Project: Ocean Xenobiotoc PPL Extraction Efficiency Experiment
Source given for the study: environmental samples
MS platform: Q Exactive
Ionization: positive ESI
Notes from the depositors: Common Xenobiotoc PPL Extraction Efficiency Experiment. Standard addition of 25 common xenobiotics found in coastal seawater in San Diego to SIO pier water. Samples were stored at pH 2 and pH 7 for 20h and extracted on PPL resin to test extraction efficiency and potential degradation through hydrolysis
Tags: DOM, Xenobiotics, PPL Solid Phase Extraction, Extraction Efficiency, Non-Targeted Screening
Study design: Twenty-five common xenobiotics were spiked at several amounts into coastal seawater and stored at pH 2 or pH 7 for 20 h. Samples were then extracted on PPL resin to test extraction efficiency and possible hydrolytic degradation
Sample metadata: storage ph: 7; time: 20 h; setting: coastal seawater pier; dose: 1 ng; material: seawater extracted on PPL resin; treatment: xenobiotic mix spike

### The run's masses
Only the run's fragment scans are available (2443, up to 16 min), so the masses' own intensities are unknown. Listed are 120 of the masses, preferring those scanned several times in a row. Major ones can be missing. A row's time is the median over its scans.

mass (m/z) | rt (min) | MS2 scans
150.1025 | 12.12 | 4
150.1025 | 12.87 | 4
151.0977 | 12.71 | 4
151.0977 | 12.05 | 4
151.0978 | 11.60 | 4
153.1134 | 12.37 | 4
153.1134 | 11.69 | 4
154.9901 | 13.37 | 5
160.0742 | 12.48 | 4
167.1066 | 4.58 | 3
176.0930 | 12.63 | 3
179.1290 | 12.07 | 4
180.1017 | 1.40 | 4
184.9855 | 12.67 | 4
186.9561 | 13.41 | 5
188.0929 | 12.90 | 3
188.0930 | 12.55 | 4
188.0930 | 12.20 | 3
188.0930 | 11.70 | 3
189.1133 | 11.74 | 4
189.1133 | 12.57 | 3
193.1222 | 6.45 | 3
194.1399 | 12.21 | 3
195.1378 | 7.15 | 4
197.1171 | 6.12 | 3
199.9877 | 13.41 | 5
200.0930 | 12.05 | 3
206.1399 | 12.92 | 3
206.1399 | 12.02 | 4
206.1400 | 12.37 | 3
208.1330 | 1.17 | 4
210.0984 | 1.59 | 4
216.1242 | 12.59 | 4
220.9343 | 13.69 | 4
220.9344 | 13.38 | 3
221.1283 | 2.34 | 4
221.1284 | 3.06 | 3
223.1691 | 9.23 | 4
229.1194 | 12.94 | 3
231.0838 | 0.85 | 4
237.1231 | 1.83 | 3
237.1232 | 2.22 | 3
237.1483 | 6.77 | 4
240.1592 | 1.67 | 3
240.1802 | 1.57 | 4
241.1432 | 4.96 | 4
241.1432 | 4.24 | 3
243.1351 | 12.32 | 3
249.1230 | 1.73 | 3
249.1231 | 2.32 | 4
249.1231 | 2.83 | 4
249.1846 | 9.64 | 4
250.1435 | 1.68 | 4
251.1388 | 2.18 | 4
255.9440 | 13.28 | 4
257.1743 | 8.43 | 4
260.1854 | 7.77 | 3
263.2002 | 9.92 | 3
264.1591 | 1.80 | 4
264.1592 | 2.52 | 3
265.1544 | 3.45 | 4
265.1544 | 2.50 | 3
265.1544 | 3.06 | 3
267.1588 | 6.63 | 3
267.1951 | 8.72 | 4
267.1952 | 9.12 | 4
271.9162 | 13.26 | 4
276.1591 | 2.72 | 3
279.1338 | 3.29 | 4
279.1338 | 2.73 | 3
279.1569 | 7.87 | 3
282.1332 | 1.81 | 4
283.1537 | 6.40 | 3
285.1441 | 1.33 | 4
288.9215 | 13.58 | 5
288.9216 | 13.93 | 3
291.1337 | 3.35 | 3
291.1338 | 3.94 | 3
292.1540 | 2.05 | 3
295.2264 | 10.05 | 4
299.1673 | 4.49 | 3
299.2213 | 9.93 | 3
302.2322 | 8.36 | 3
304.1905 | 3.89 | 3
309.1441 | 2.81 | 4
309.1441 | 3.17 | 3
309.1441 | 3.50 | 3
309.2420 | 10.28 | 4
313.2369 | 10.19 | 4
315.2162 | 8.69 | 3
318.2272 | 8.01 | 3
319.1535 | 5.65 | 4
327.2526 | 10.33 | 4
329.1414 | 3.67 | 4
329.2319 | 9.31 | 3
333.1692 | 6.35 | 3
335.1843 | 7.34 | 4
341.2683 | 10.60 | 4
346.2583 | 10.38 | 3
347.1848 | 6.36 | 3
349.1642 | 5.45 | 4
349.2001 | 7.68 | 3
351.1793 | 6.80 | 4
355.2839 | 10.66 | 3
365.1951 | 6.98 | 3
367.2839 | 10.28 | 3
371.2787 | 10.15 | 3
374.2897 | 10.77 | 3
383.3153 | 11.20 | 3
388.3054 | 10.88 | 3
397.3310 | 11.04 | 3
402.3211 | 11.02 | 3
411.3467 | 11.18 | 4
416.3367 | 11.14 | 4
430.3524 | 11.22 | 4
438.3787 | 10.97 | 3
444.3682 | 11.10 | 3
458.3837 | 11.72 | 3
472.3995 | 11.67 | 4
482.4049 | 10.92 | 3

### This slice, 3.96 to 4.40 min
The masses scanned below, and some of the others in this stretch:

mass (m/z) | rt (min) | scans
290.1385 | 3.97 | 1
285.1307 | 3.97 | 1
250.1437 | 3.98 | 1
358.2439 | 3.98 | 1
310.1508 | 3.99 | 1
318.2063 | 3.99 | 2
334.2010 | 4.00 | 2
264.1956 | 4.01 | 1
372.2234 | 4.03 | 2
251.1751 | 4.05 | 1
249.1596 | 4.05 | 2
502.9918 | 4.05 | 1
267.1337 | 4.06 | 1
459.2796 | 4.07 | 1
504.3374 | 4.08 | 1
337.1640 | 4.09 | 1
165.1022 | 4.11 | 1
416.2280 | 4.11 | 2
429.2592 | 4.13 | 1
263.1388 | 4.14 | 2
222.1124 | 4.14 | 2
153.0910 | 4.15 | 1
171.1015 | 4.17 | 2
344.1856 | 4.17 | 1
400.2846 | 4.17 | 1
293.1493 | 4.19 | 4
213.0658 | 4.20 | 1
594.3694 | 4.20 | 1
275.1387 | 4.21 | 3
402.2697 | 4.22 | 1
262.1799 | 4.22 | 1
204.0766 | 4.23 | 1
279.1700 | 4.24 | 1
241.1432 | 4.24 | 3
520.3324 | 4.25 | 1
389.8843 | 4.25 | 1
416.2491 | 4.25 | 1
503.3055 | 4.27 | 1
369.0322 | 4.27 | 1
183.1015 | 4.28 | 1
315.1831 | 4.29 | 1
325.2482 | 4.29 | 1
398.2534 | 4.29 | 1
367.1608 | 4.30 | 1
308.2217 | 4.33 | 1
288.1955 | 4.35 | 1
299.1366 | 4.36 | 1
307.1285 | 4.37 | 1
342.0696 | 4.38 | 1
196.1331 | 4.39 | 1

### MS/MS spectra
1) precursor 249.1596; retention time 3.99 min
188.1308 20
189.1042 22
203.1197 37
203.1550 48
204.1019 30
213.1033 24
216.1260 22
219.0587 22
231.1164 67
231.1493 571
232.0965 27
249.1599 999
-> The ion is C14H21N2O2+.
Annotated peaks:
- 203.1550: C13H19N2+ loss of CH2O2
- 204.1019: C12H14NO2+ loss of C2H7N
- 231.1493: C14H19N2O+ loss of H2O
- 249.1599: C14H21N2O2+ (precursor)

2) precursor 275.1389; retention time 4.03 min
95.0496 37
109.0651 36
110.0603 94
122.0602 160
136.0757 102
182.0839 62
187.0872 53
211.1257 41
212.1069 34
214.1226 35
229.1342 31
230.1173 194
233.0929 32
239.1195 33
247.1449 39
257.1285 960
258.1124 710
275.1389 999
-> The ion is C15H19N2O3+.
Annotated peaks:
- 110.0603: C6H8NO+ loss of C9H11NO2
- 122.0602: C7H8NO+ loss of C8H11NO2
- 136.0757: C8H10NO+ loss of C7H9NO2
- 187.0872: C11H11N2O+ loss of C4H8O2
- 230.1173: C14H16NO2+ loss of CH3NO
- 247.1449: C14H19N2O2+ loss of CO
- 257.1285: C15H17N2O2+ loss of H2O
- 258.1124: C15H16NO3+ loss of NH3
- 275.1389: C15H19N2O3+ (precursor)

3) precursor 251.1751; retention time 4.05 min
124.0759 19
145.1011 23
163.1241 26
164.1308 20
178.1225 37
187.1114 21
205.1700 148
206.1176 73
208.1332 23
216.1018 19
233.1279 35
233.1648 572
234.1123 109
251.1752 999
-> Likely formula C14H22N2O2 ([M+H]+, ion C14H23N2O2+).
Annotated peaks:
- 163.1241: C10H15N2+ loss of C4H8O2
- 178.1225: C11H16NO+ loss of C3H7NO
- 205.1700: C13H21N2+ loss of CH2O2
- 206.1176: C12H16NO2+ loss of C2H7N
- 233.1648: C14H21N2O+ loss of H2O
- 251.1752: C14H23N2O2+ (precursor)

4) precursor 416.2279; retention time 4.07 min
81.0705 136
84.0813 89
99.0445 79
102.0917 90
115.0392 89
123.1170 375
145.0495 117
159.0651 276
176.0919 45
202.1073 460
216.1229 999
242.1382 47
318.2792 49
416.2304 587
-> Likely formula C20H33NO8 ([M+H]+, ion C20H34NO8+).
Annotated peaks:
- 81.0705: C6H9+
- 84.0813: C5H10N+
- 99.0445: C5H7O2+
- 102.0917: C5H12NO+
- 115.0392: C5H7O3+
- 123.1170: C9H15+
- 145.0495: C6H9O4+
- 159.0651: C7H11O4+
- 176.0919: C7H14NO4+
- 202.1073: C9H16NO4+
- 216.1229: C10H18NO4+
- 242.1382: C12H20NO4+ loss of C8H14O4
- 416.2304: C20H34NO8+ (precursor)

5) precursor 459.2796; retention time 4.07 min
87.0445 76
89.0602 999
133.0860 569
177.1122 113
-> C20H42O11, seen as [M+H]+; assigned to decaethylene glycol, OCCOCCOCCOCCOCCOCCOCCOCCOCCOCCO. Class: Organooxygen compounds.
Annotated peaks:
- 87.0445: C4H7O2+
- 89.0602: C4H9O2+
- 177.1122: C8H17O4+
Structure candidates for C20H42O11 [M+H]+, most likely first:
- decaethylene glycol, OCCOCCOCCOCCOCCOCCOCCOCCOCCOCCO, p=90%
- not listed, p=10%

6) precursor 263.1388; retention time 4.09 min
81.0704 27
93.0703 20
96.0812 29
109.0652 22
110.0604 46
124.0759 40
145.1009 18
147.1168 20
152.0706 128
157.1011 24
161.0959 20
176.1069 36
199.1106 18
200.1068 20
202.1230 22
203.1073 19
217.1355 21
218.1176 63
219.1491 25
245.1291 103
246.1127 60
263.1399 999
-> The ion is C14H19N2O3+.
Annotated peaks:
- 81.0704: C6H9+ loss of C8H10N2O3
- 93.0703: C7H9+ loss of C7H10N2O3
- 96.0812: C6H10N+ loss of C8H9NO3
- 109.0652: C7H9O+ loss of C7H10N2O2
- 110.0604: C6H8NO+ loss of C8H11NO2
- 124.0759: C7H10NO+ loss of C7H9NO2
- 147.1168: C11H15+ loss of C3H4N2O3
- 152.0706: C8H10NO2+ loss of C6H9NO
- 157.1011: C12H13+ loss of C2H6N2O3
- 161.0959: C11H13O+ loss of C3H6N2O2
- 176.1069: C11H14NO+ loss of C3H5NO2
- 200.1068: C13H14NO+ loss of CH5NO2
- 202.1230: C13H16NO+ loss of CH3NO2
- 203.1073: C13H15O2+ loss of CH4N2O
- 218.1176: C13H16NO2+ loss of CH3NO
- 219.1491: C13H19N2O+ loss of CO2
- 245.1291: C14H17N2O2+ loss of H2O
- 246.1127: C14H16NO3+ loss of NH3
- 263.1399: C14H19N2O3+ (precursor)

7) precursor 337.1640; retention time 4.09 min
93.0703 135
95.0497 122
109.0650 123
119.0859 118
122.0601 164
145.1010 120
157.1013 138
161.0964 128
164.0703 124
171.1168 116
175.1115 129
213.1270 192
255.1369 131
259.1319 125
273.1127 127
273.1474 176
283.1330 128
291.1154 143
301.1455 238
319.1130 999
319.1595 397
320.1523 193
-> Mass differences fit 3 H2O to 283.1330, C6H10O5 to 175.1115, C6H12O6 to 157.1013. Small ions: 171.1168 C13H15+, 157.1013 C12H13+, 122.0601 C7H8NO+, 119.0859 C9H11+, 109.0650 C7H9O+, 95.0497 C6H7O+, 93.0703 C7H9+. No confident formula. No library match.

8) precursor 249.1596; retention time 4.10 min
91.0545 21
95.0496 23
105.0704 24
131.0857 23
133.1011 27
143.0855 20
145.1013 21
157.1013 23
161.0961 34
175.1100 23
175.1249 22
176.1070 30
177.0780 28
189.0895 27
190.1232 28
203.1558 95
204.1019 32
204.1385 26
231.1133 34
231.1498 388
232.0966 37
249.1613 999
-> The ion is C14H21N2O2+.
Annotated peaks:
- 91.0545: C7H7+ loss of C7H14N2O2
- 95.0496: C6H7O+ loss of C8H14N2O
- 105.0704: C8H9+ loss of C6H12N2O2
- 131.0857: C10H11+ loss of C4H10N2O2
- 143.0855: C11H11+ loss of C3H10N2O2
- 157.1013: C12H13+ loss of C2H8N2O2
- 161.0961: C11H13O+ loss of C3H8N2O
- 176.1070: C11H14NO+ loss of C3H7NO
- 190.1232: C12H16NO+ loss of C2H5NO
- 204.1019: C12H14NO2+ loss of C2H7N
- 204.1385: C13H18NO+ loss of CH3NO
- 231.1498: C14H19N2O+ loss of H2O
- 249.1613: C14H21N2O2+ (precursor)

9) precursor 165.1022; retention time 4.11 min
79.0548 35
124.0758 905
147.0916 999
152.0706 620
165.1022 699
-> The ion is C9H13N2O+. Class: Pyridines and derivatives.
Annotated peaks:
- 124.0758: C7H10NO+ loss of C2H3N
- 147.0916: C9H11N2+ loss of H2O
- 165.1022: C9H13N2O+ (precursor)

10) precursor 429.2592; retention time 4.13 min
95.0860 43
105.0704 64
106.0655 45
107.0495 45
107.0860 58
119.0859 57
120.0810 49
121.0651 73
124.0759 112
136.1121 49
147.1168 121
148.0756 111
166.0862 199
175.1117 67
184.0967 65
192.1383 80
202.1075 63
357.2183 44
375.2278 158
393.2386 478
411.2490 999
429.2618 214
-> Likely formula C21H36N2O7 ([M+H]+, ion C21H37N2O7+).
Annotated peaks:
- 95.0860: C7H11+
- 105.0704: C8H9+
- 106.0655: C7H8N+
- 107.0495: C7H7O+
- 107.0860: C8H11+
- 119.0859: C9H11+
- 120.0810: C8H10N+
- 121.0651: C8H9O+
- 124.0759: C7H10NO+
- 136.1121: C9H14N+
- 147.1168: C11H15+
- 148.0756: C9H10NO+
- 166.0862: C9H12NO2+
- 175.1117: C12H15O+
- 184.0967: C9H14NO3+
- 192.1383: C12H18NO+
- 202.1075: C9H16NO4+
- 357.2183: C21H29N2O3+
- 375.2278: C21H31N2O4+ loss of 3 H2O
- 393.2386: C21H33N2O5+ loss of 2 H2O
- 411.2490: C21H35N2O6+ loss of H2O
- 429.2618: C21H37N2O7+ (precursor)

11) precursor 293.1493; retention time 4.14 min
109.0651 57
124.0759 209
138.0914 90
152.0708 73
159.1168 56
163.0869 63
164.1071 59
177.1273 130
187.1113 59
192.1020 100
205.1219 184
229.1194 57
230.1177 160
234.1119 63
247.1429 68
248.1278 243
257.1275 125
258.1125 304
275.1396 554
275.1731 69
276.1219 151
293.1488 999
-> The ion is C15H21N2O4+.
Annotated peaks:
- 109.0651: C7H9O+ loss of C8H12N2O3
- 124.0759: C7H10NO+ loss of C8H11NO3
- 138.0914: C8H12NO+ loss of C7H9NO3
- 152.0708: C8H10NO2+ loss of C7H11NO2
- 159.1168: C12H15+ loss of C3H6N2O4
- 163.0869: C9H11N2O+ loss of C6H10O3
- 164.1071: C10H14NO+ loss of C5H7NO3
- 177.1273: C12H17O+ loss of C3H4N2O3
- 187.1113: C13H15O+ loss of C2H6N2O3
- 192.1020: C11H14NO2+ loss of C4H7NO2
- 205.1219: C13H17O2+ loss of C2H4N2O2
- 229.1194: C10H17N2O4+ loss of C5H4
- 230.1177: C14H16NO2+ loss of CH5NO2
- 234.1119: C13H16NO3+ loss of C2H5NO
- 248.1278: C14H18NO3+ loss of CH3NO
- 258.1125: C15H16NO3+ loss of H2O + NH3
- 275.1396: C15H19N2O3+ loss of H2O
- 293.1488: C15H21N2O4+ (precursor)
Structure candidates for C15H20N2O4 [M+H]+, most likely first:
- Bripiodionen, CC(C)C1OC(=C2C(=O)C(CC(N)=O)N=C2O)C=CC1C, p=18%
- Epiderstatin, CC1CC(C)C(O)=NC1=CC(=O)CC1CC(=O)N=C(O)C1, p=12%
- CC1CC(C)C(O)=C(C(=N)CC2CC(=O)NC(=O)C2)C1=O, p=3%
- not listed, p=67%

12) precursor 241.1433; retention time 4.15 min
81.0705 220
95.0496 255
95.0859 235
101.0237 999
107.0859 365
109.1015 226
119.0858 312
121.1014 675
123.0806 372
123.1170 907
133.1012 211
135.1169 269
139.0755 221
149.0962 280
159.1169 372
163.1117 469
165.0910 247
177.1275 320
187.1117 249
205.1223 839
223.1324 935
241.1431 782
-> Likely formula C13H20O4 ([M+H]+, ion C13H21O4+).
Annotated peaks:
- 81.0705: C6H9+ loss of C7H12O4
- 95.0496: C6H7O+ loss of C7H14O3
- 95.0859: C7H11+ loss of C6H10O4
- 101.0237: C4H5O3+ loss of C9H16O
- 107.0859: C8H11+ loss of C5H10O4
- 109.1015: C8H13+ loss of C5H8O4
- 119.0858: C9H11+ loss of C4H10O4
- 123.1170: C9H15+ loss of C4H6O4
- 135.1169: C10H15+ loss of C3H6O4
- 139.0755: C8H11O2+ loss of C5H10O2
- 149.0962: C10H13O+ loss of C3H8O3
- 159.1169: C12H15+
- 163.1117: C11H15O+ loss of C2H6O3
- 165.0910: C10H13O2+ loss of C3H8O2
- 177.1275: C12H17O+ loss of CH2O2 + H2O
- 187.1117: C13H15O+ loss of 3 H2O
- 205.1223: C13H17O2+ loss of 2 H2O
- 223.1324: C13H19O3+ loss of H2O
- 241.1431: C13H21O4+ (precursor)

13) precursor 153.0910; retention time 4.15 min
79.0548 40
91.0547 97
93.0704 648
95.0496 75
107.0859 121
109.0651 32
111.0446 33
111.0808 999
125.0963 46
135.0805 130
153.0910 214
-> The ion is C9H13O2+.
Annotated peaks:
- 91.0547: C7H7+ loss of C2H6O2
- 93.0704: C7H9+ loss of C2H4O2
- 95.0496: C6H7O+ loss of C3H6O
- 107.0859: C8H11+ loss of CH2O2
- 111.0808: C7H11O+ loss of C2H2O
- 125.0963: C8H13O+ loss of CO
- 135.0805: C9H11O+ loss of H2O
- 153.0910: C9H13O2+ (precursor)

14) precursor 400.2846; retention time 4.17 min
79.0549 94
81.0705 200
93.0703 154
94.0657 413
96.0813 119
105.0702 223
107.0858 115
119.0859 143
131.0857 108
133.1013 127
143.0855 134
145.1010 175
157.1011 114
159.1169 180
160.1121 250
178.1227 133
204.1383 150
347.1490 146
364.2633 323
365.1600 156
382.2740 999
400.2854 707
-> Likely formula C25H37NO3 ([M+H]+, ion C25H38NO3+).
Annotated peaks:
- 79.0549: C6H7+
- 81.0705: C6H9+
- 93.0703: C7H9+
- 94.0657: C6H8N+
- 96.0813: C6H10N+
- 105.0702: C8H9+
- 107.0858: C8H11+
- 119.0859: C9H11+
- 131.0857: C10H11+
- 143.0855: C11H11+
- 157.1011: C12H13+
- 159.1169: C12H15+
- 160.1121: C11H14N+
- 178.1227: C11H16NO+
- 204.1383: C13H18NO+ loss of C12H20O2
- 364.2633: C25H34NO+ loss of 2 H2O
- 382.2740: C25H36NO2+ loss of H2O
- 400.2854: C25H38NO3+ (precursor)

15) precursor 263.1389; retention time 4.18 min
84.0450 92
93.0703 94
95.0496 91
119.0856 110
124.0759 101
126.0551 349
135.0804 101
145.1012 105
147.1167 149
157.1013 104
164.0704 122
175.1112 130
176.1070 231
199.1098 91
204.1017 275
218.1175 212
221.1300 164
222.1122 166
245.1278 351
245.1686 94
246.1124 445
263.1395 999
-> The ion is C14H19N2O3+.
Annotated peaks:
- 84.0450: C4H6NO+ loss of C10H13NO2
- 93.0703: C7H9+ loss of C7H10N2O3
- 95.0496: C6H7O+ loss of C8H12N2O2
- 119.0856: C9H11+ loss of C5H8N2O3
- 124.0759: C7H10NO+ loss of C7H9NO2
- 126.0551: C6H8NO2+ loss of C8H11NO
- 135.0804: C9H11O+ loss of C5H8N2O2
- 147.1167: C11H15+ loss of C3H4N2O3
- 157.1013: C12H13+ loss of C2H6N2O3
- 164.0704: C9H10NO2+ loss of C5H9NO
- 175.1112: C12H15O+ loss of C2H4N2O2
- 176.1070: C11H14NO+ loss of C3H5NO2
- 204.1017: C12H14NO2+ loss of C2H5NO
- 218.1175: C13H16NO2+ loss of CH3NO
- 222.1122: C12H16NO3+ loss of C2H3N
- 246.1124: C14H16NO3+ loss of NH3
- 263.1395: C14H19N2O3+ (precursor)

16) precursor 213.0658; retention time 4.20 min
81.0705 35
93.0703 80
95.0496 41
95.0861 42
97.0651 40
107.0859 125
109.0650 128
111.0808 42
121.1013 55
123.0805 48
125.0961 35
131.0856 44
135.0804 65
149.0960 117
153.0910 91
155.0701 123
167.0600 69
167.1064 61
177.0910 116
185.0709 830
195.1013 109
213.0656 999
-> Likely formula C12H8N2O2 ([M+H]+, ion C12H9N2O2+).
Annotated peaks:
- 167.0600: C11H7N2+ loss of CH2O2
- 185.0709: C11H9N2O+ loss of CO
- 213.0656: C12H9N2O2+ (precursor)
Structure candidates for C12H8N2O2 [M+H]+, most likely first:
- 9H-pyrido[3,4-b]indole-3-carboxylic acid, O=C(O)c1cc2c(cn1)[nH]c1ccccc12, p=22%
- not listed, p=78%

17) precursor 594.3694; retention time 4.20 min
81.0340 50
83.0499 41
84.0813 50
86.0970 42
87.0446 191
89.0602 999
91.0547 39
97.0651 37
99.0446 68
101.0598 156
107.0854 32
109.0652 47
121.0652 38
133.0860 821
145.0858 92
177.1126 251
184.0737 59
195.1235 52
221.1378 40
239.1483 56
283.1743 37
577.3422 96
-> Likely formula C25H52O14 ([M+NH4]+, ion C25H56NO14+). Class: Glycerolipids.
Annotated peaks:
- 81.0340: C5H5O+
- 83.0499: C5H7O+
- 87.0446: C4H7O2+
- 89.0602: C4H9O2+
- 99.0446: C5H7O2+
- 101.0598: C5H9O2+
- 109.0652: C7H9O+
- 177.1126: C8H17O4+
- 195.1235: C8H19O5+
- 239.1483: C10H23O6+
Structure candidates for C25H52O14 [M+NH4]+, most likely first:
- OCCOCCOCCOCCOCCOCCOCC(O)COCCOCCOCCOCCOCCO (in silico), p=7%
- OCCOCCOCCOCCOCCOCCOCCOCCOCCOCCOCCOCC(O)CO (in silico), p=5%
- COC(O)COCCOCCOCCOCCOCCOCCOCCOCCOCCOCCOCCO, p=4%
- OCCOCCOCCOCCOCCOCCOCCOCC(O)COCCOCCOCCOCCO (in silico), p=3%
- not listed, p=81%

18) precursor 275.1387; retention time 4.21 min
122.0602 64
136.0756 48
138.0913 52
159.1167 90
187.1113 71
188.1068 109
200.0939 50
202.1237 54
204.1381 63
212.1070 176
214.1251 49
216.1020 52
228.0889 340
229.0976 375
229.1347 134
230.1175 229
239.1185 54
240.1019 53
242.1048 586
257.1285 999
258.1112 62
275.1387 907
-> The ion is C15H19N2O3+.
Annotated peaks:
- 122.0602: C7H8NO+ loss of C8H11NO2
- 136.0756: C8H10NO+ loss of C7H9NO2
- 138.0913: C8H12NO+ loss of C7H7NO2
- 159.1167: C12H15+ loss of C3H4N2O3
- 187.1113: C13H15O+ loss of C2H4N2O2
- 188.1068: C12H14NO+ loss of C3H5NO2
- 202.1237: C13H16NO+ loss of C2H3NO2
- 204.1381: C13H18NO+ loss of C2HNO2
- 212.1070: C14H14NO+ loss of CH5NO2
- 216.1020: C13H14NO2+ loss of C2H5NO
- 228.0889: C13H12N2O2+•
- 229.0976: C13H13N2O2+ loss of C2H6O
- 229.1347: C14H17N2O+ loss of CH2O2
- 230.1175: C14H16NO2+ loss of CH3NO
- 239.1185: C15H15N2O+ loss of 2 H2O
- 240.1019: C15H14NO2+ loss of H2O + NH3
- 242.1048: C14H14N2O2+•
- 257.1285: C15H17N2O2+ loss of H2O
- 275.1387: C15H19N2O3+ (precursor)

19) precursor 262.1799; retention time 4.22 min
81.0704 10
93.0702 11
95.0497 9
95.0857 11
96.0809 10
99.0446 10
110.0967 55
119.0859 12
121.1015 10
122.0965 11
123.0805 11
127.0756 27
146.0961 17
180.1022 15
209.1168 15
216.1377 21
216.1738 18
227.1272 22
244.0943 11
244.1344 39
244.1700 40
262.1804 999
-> The ion is C16H24NO2+.
Annotated peaks:
- 81.0704: C6H9+ loss of C10H15NO2
- 93.0702: C7H9+ loss of C9H15NO2
- 95.0497: C6H7O+ loss of C10H17NO
- 95.0857: C7H11+ loss of C9H13NO2
- 96.0809: C6H10N+ loss of C10H14O2
- 99.0446: C5H7O2+ loss of C11H17N
- 110.0967: C7H12N+ loss of C9H12O2
- 119.0859: C9H11+ loss of C7H13NO2
- 122.0965: C8H12N+ loss of C8H12O2
- 127.0756: C7H11O2+ loss of C9H13N
- 146.0961: C10H12N+ loss of C6H12O2
- 180.1022: C10H14NO2+ loss of C6H10
- 216.1377: C14H18NO+ loss of C2H6O
- 244.1700: C16H22NO+ loss of H2O
- 262.1804: C16H24NO2+ (precursor)

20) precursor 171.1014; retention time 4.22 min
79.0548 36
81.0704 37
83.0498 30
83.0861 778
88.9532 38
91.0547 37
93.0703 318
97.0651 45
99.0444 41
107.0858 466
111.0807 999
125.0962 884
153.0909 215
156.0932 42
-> Likely formula C9H14O3 ([M+H]+, ion C9H15O3+). Class: Lactones.
Annotated peaks:
- 83.0861: C6H11+ loss of C3H4O3
- 93.0703: C7H9+ loss of C2H6O3
- 97.0651: C6H9O+ loss of C3H6O2
- 99.0444: C5H7O2+ loss of C4H8O
- 107.0858: C8H11+ loss of CH2O2 + H2O
- 111.0807: C7H11O+ loss of C2H4O2
- 125.0962: C8H13O+ loss of CH2O2
- 153.0909: C9H13O2+ loss of H2O

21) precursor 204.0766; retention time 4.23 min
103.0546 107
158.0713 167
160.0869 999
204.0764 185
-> Likely formula C10H9N3O2 ([M+H]+, ion C10H10N3O2+).
Annotated peaks:
- 103.0546: C8H7+ loss of C2H3N3O2
- 158.0713: C9H8N3+ loss of CH2O2
- 160.0869: C9H10N3+ loss of CO2
- 204.0764: C10H10N3O2+ (precursor)

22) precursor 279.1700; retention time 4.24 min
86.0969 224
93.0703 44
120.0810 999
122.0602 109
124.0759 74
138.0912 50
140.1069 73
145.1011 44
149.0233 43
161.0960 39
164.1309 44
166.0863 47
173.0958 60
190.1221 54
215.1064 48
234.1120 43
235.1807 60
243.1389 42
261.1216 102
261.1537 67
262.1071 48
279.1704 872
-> Likely formula C15H22N2O3 ([M+H]+, ion C15H23N2O3+). Class: Carboxylic acids and derivatives.
Annotated peaks:
- 86.0969: C5H12N+ loss of C10H11NO3
- 93.0703: C7H9+ loss of C8H14N2O3
- 120.0810: C8H10N+ loss of C7H13NO3
- 122.0602: C7H8NO+ loss of C8H15NO2
- 124.0759: C7H10NO+ loss of C8H13NO2
- 138.0912: C8H12NO+ loss of C7H11NO2
- 140.1069: C8H14NO+ loss of C7H9NO2
- 149.0233: C8H5O3+ loss of C7H18N2
- 166.0863: C9H12NO2+ loss of C6H11NO
- 173.0958: C12H13O+ loss of C3H10N2O2
- 190.1221: C12H16NO+ loss of C3H7NO2
- 215.1064: C14H15O2+
- 234.1120: C13H16NO3+ loss of C2H7N
- 235.1807: C14H23N2O+ loss of CO2
- 279.1704: C15H23N2O3+ (precursor)

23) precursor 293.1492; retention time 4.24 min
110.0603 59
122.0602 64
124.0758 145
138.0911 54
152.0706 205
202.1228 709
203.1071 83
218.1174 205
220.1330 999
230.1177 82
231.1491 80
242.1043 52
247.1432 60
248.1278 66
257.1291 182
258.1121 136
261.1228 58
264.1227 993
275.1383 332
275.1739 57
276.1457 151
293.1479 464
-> Likely formula C15H20N2O4 ([M+H]+, ion C15H21N2O4+).
Annotated peaks:
- 110.0603: C6H8NO+ loss of C9H13NO3
- 122.0602: C7H8NO+ loss of C8H13NO3
- 124.0758: C7H10NO+ loss of C8H11NO3
- 138.0911: C8H12NO+ loss of C7H9NO3
- 152.0706: C8H10NO2+ loss of C7H11NO2
- 202.1228: C13H16NO+ loss of C2H5NO3
- 203.1071: C13H15O2+ loss of C2H6N2O2
- 218.1174: C13H16NO2+ loss of C2H5NO2
- 220.1330: C13H18NO2+ loss of C2H3NO2
- 230.1177: C14H16NO2+ loss of CH5NO2
- 231.1491: C14H19N2O+ loss of CH2O3
- 248.1278: C14H18NO3+ loss of CH3NO
- 257.1291: C15H17N2O2+ loss of 2 H2O
- 258.1121: C15H16NO3+ loss of H2O + NH3
- 264.1227: C14H18NO4+ loss of CH3N
- 293.1479: C15H21N2O4+ (precursor)

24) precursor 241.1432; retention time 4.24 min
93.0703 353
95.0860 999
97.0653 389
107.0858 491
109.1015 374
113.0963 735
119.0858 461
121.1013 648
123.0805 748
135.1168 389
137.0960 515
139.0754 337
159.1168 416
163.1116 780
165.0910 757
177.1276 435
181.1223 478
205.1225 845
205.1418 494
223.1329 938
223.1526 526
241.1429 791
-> Likely formula C13H20O4 ([M+H]+, ion C13H21O4+).
Annotated peaks:
- 93.0703: C7H9+ loss of C6H12O4
- 95.0860: C7H11+ loss of C6H10O4
- 97.0653: C6H9O+ loss of C7H12O3
- 107.0858: C8H11+ loss of C5H10O4
- 109.1015: C8H13+ loss of C5H8O4
- 113.0963: C7H13O+ loss of C6H8O3
- 119.0858: C9H11+ loss of C4H10O4
- 135.1168: C10H15+ loss of C3H6O4
- 137.0960: C9H13O+ loss of C4H8O3
- 139.0754: C8H11O2+ loss of C5H10O2
- 159.1168: C12H15+
- 163.1116: C11H15O+ loss of C2H6O3
- 165.0910: C10H13O2+ loss of C3H8O2
- 177.1276: C12H17O+ loss of CH2O2 + H2O
- 181.1223: C11H17O2+ loss of C2H4O2
- 205.1225: C13H17O2+ loss of 2 H2O
- 223.1329: C13H19O3+ loss of H2O
- 241.1429: C13H21O4+ (precursor)

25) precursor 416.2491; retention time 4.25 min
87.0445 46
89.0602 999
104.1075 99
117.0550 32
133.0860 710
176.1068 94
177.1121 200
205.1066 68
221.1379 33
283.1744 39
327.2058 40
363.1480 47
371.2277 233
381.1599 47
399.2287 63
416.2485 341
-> Likely formula C17H34O10 ([M+NH4]+, ion C17H38NO10+).
Annotated peaks:
- 87.0445: C4H7O2+
- 89.0602: C4H9O2+
- 176.1068: C11H14NO+
- 177.1121: C8H17O4+
- 205.1066: C9H17O5+
- 371.2277: C16H35O9+ loss of CH3NO
- 416.2485: C17H38NO10+ (precursor)
Structure candidates for C17H34O10 [M+NH4]+, most likely first:
- O=COCCOCCOCCOCCOCCOCCOCCOCCO (in silico), p=20%
- not listed, p=80%

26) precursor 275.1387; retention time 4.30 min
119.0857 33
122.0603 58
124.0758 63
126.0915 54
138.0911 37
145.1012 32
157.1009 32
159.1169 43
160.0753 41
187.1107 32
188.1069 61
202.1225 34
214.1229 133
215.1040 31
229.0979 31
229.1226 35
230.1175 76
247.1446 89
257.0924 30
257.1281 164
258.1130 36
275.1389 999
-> Tentative composition C15H19N2O3+.
Annotated peaks:
- 119.0857: C9H11+ loss of C6H8N2O3
- 122.0603: C7H8NO+ loss of C8H11NO2
- 124.0758: C7H10NO+ loss of C8H9NO2
- 126.0915: C7H12NO+ loss of C8H7NO2
- 138.0911: C8H12NO+ loss of C7H7NO2
- 157.1009: C12H13+ loss of C3H6N2O3
- 159.1169: C12H15+ loss of C3H4N2O3
- 160.0753: C10H10NO+ loss of C5H9NO2
- 188.1069: C12H14NO+ loss of C3H5NO2
- 202.1225: C13H16NO+ loss of C2H3NO2
- 214.1229: C14H16NO+ loss of CH3NO2
- 229.0979: C13H13N2O2+ loss of C2H6O
- 230.1175: C14H16NO2+ loss of CH3NO
- 247.1446: C14H19N2O2+ loss of CO
- 257.1281: C15H17N2O2+ loss of H2O
- 258.1130: C15H16NO3+ loss of NH3
- 275.1389: C15H19N2O3+ (precursor)

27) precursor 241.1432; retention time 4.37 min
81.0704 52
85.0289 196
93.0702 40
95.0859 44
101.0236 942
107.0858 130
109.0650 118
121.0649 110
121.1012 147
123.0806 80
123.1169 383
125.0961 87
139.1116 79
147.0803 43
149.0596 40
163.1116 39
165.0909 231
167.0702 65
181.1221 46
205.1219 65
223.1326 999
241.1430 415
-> Likely formula C13H20O4 ([M+H]+, ion C13H21O4+).
Annotated peaks:
- 81.0704: C6H9+ loss of C7H12O4
- 85.0289: C4H5O2+ loss of C9H16O2
- 93.0702: C7H9+ loss of C6H12O4
- 95.0859: C7H11+ loss of C6H10O4
- 101.0236: C4H5O3+ loss of C9H16O
- 107.0858: C8H11+ loss of C5H10O4
- 109.0650: C7H9O+ loss of C6H12O3
- 121.0649: C8H9O+ loss of C5H12O3
- 123.1169: C9H15+ loss of C4H6O4
- 125.0961: C8H13O+ loss of C5H8O3
- 139.1116: C9H15O+ loss of C4H6O3
- 147.0803: C10H11O+
- 165.0909: C10H13O2+ loss of C3H8O2
- 167.0702: C9H11O3+ loss of C4H10O
- 181.1221: C11H17O2+ loss of C2H4O2
- 205.1219: C13H17O2+ loss of 2 H2O
- 223.1326: C13H19O3+ loss of H2O
- 241.1430: C13H21O4+ (precursor)

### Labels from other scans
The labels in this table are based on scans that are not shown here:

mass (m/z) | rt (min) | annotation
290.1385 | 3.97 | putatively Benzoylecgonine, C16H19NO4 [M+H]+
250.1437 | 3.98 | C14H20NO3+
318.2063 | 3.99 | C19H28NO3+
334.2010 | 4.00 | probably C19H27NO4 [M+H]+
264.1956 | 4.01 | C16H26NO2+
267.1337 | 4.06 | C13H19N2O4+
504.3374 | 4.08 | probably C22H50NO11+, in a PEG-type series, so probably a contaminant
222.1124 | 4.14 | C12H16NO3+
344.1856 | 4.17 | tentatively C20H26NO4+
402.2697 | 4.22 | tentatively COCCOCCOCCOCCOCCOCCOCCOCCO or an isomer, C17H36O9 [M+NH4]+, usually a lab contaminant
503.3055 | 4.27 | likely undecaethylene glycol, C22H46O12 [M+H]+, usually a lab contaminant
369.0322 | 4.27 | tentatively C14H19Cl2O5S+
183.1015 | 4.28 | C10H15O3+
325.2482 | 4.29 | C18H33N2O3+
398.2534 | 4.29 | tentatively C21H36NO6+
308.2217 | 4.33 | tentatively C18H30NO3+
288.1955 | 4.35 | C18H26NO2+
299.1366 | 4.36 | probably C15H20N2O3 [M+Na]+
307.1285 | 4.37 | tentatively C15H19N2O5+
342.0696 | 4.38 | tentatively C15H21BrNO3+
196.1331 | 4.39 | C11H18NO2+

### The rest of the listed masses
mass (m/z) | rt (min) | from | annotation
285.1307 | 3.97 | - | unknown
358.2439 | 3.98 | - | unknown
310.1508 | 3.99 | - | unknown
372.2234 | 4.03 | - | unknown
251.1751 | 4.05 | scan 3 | probably C14H22N2O2 [M+H]+
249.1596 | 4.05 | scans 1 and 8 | C14H21N2O2+
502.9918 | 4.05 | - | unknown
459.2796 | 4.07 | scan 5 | decaethylene glycol, C20H42O11 [M+H]+, usually a lab contaminant
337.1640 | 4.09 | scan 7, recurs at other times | unknown (perhaps background, or a peak's tail)
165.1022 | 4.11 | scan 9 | C9H13N2O+
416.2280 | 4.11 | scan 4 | probably C20H33NO8 [M+H]+
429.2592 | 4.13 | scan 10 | probably C21H36N2O7 [M+H]+
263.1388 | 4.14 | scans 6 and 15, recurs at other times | C14H19N2O3+ (perhaps background, or a peak's tail)
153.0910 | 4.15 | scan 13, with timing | probably [M+H-H2O]+ of the molecule that gives 171.1015 (C9H14O3)
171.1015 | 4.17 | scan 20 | probably C9H14O3 [M+H]+
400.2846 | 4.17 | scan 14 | probably C25H37NO3 [M+H]+
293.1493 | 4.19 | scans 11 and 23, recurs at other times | probably C15H20N2O4 [M+H]+ (perhaps background, or a peak's tail)
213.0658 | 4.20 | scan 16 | probably C12H8N2O2 [M+H]+
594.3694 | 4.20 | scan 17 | probably C25H52O14 [M+NH4]+
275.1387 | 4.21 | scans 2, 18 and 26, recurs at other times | C15H19N2O3+ (perhaps background, or a peak's tail)
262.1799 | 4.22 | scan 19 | C16H24NO2+
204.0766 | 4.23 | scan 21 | probably C10H9N3O2 [M+H]+
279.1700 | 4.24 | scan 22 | probably C15H22N2O3 [M+H]+
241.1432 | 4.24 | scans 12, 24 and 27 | probably C13H20O4 [M+H]+
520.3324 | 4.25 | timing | probably [M+NH4]+ of the molecule that gives 503.3055 (likely undecaethylene glycol), usually a lab contaminant
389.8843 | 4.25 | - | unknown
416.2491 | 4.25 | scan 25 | probably C17H34O10 [M+NH4]+
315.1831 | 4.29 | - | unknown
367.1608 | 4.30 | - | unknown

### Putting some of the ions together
- At 4.17 min, 2 masses probably come from one molecule, C9H14O3: 171.1015 [M+H]+ and 153.0910 [M+H-H2O]+.
- At 4.27 min, 2 masses probably come from one molecule, likely undecaethylene glycol (C22H46O12), usually a lab contaminant: 503.3055 [M+H]+ and 520.3324 [M+NH4]+.